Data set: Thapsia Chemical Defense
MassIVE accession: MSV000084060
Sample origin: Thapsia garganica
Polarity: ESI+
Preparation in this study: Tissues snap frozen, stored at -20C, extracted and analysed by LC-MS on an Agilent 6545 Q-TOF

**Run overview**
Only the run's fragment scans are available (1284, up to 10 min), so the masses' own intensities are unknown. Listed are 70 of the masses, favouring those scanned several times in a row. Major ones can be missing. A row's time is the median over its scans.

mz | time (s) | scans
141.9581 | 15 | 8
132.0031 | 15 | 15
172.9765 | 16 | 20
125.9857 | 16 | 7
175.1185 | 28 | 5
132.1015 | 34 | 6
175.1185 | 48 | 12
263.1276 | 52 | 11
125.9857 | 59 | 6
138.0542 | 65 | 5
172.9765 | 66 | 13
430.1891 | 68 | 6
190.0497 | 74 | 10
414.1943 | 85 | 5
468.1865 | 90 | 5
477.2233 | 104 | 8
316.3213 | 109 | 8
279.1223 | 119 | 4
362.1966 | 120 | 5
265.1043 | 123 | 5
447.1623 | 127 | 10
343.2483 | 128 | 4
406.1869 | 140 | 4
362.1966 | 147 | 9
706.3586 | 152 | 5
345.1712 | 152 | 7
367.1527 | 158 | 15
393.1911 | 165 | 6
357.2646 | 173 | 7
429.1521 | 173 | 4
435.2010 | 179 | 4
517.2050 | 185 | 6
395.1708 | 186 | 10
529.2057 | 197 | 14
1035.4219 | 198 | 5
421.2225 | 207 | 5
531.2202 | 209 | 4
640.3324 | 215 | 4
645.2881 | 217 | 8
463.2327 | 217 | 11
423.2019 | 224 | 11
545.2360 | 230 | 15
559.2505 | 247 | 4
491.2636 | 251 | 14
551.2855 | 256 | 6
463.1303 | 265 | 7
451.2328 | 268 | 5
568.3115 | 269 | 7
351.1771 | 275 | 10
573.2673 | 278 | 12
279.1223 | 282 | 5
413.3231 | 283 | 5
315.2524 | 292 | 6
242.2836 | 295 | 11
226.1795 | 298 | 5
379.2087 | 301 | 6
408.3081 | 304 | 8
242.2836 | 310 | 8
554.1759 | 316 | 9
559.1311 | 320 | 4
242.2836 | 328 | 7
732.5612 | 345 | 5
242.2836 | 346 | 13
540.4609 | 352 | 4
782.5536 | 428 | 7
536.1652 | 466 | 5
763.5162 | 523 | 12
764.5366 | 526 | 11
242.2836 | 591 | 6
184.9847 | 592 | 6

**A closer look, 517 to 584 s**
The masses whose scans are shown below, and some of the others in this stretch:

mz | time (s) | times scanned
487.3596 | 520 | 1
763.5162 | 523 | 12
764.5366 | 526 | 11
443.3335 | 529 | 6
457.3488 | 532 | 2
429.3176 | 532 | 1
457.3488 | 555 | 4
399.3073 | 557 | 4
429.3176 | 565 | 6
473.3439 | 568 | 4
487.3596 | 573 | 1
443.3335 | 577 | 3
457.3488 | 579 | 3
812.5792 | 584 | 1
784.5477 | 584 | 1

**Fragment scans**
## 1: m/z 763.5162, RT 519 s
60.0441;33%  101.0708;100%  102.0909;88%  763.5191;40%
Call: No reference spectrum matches. No formula scored well. Low-mass fragments fit 101.0708 C4H9N2O+, 60.0441 C2H6NO+.

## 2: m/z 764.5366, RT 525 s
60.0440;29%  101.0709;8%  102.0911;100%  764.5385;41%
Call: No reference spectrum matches. No formula scored well. Low-mass fragments fit 101.0709 C4H9N2O+, 60.0440 C2H6NO+.

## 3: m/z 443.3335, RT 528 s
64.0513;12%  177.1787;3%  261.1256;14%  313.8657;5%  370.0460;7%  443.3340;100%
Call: Ion formula C23H48NaO6+; adduct and structure open. A better scan would help confirm this.

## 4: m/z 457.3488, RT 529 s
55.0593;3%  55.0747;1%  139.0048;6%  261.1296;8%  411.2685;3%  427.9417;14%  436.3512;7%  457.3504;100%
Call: Tentative composition C24H50NaO6+. A better scan would help confirm this.

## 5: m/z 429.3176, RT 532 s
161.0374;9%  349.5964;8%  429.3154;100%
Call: Tentative composition C22H46NaO6+. A better scan would help confirm this.

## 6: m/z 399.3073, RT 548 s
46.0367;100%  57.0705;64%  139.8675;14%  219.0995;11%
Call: Tentative composition C21H44NaO5+. A better scan would help confirm this. Some main peaks are unassigned, so the spectrum may be mixed.

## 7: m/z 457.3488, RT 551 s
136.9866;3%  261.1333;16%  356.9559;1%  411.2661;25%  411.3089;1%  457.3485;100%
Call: Tentative composition C24H50NaO6+. A better scan would help confirm this.

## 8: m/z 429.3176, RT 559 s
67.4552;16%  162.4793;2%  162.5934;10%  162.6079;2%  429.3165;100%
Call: Tentative composition C22H46NaO6+. A better scan would help confirm this.

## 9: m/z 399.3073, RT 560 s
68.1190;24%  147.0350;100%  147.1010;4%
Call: Tentative composition C21H44NaO5+. A better scan would help confirm this. Some main peaks are unassigned, so the spectrum may be mixed.

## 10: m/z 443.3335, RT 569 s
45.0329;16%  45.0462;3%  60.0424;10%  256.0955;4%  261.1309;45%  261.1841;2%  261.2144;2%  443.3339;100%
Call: Tentative composition C23H48NaO6+. A better scan would help confirm this.
Annotated peaks: m/z 45.0329 C2H5O+; m/z 261.1309 C10H22NaO6+; m/z 443.3339 precursor
Possible structures for C23H48O6 [M+Na]+ (probability): CCCCCCCCC(CCCC)OCCOCCOCCOCCOCCO, p=0.19; 2-[2-[2-[2-(2-tridecoxyethoxy)ethoxy]ethoxy]ethoxy]ethanol, CCCCCCCCCCCCCOCCOCCOCCOCCOCCO, p=0.07; CCCCCCCC(CCCCC)OCCOCCOCCOCCOCCO, p=0.06; CC(C)CCCCCCCCCCOCCOCCOCCOCCOCCO, p=0.03; CCCCCCCCCC(CCC)OCCOCCOCCOCCOCCO, p=0.03; something else, p=0.62

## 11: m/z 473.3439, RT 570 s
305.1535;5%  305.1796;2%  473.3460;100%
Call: Tentative composition C24H50NaO7+. A better scan would help confirm this.

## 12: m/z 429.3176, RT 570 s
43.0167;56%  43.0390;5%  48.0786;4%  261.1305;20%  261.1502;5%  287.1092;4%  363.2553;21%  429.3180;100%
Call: Tentative composition C22H46NaO6+. A better scan would help confirm this.
Annotated peaks: m/z 43.0167 C2H3O+; m/z 261.1305 C10H22NaO6+; m/z 429.3180 precursor

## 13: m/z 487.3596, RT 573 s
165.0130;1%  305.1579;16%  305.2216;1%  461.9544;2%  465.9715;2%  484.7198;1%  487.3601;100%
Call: Tentative composition C25H52NaO7+.
Annotated peaks: m/z 305.1579 C12H26NaO7+; m/z 487.3601 precursor
Possible structures for C25H52O7 [M+Na]+ (probability): CCCCCCCCCCCCCOCCOCCOCCOCCOCCOCCO, p=0.46; something else, p=0.54

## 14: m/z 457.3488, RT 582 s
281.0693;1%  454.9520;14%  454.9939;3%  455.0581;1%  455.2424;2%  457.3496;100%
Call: Tentative composition C24H50NaO6+. A better scan would help confirm this.

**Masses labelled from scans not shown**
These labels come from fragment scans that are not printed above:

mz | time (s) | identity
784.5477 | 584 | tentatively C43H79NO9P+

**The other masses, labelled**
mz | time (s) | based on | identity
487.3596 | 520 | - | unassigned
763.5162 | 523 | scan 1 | unassigned
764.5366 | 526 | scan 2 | unassigned
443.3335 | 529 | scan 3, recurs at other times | probably C23H48NaO6+ (perhaps background, or a peak's tail)
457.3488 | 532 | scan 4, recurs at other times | tentatively C24H50NaO6+ (perhaps background, or a peak's tail)
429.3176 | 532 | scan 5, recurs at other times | tentatively C22H46NaO6+ (perhaps background, or a peak's tail)
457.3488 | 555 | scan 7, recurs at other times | tentatively C24H50NaO6+ (perhaps background, or a peak's tail)
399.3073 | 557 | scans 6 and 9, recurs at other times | tentatively C21H44NaO5+ (the spectrum may be mixed) (perhaps background, or a peak's tail)
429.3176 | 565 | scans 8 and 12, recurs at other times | tentatively C22H46NaO6+ (perhaps background, or a peak's tail)
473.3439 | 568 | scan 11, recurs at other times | tentatively C24H50NaO7+ (perhaps background, or a peak's tail)
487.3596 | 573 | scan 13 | tentatively C25H52NaO7+
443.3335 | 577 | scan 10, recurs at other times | tentatively C23H48NaO6+ (perhaps background, or a peak's tail)
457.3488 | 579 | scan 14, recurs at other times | tentatively C24H50NaO6+ (perhaps background, or a peak's tail)
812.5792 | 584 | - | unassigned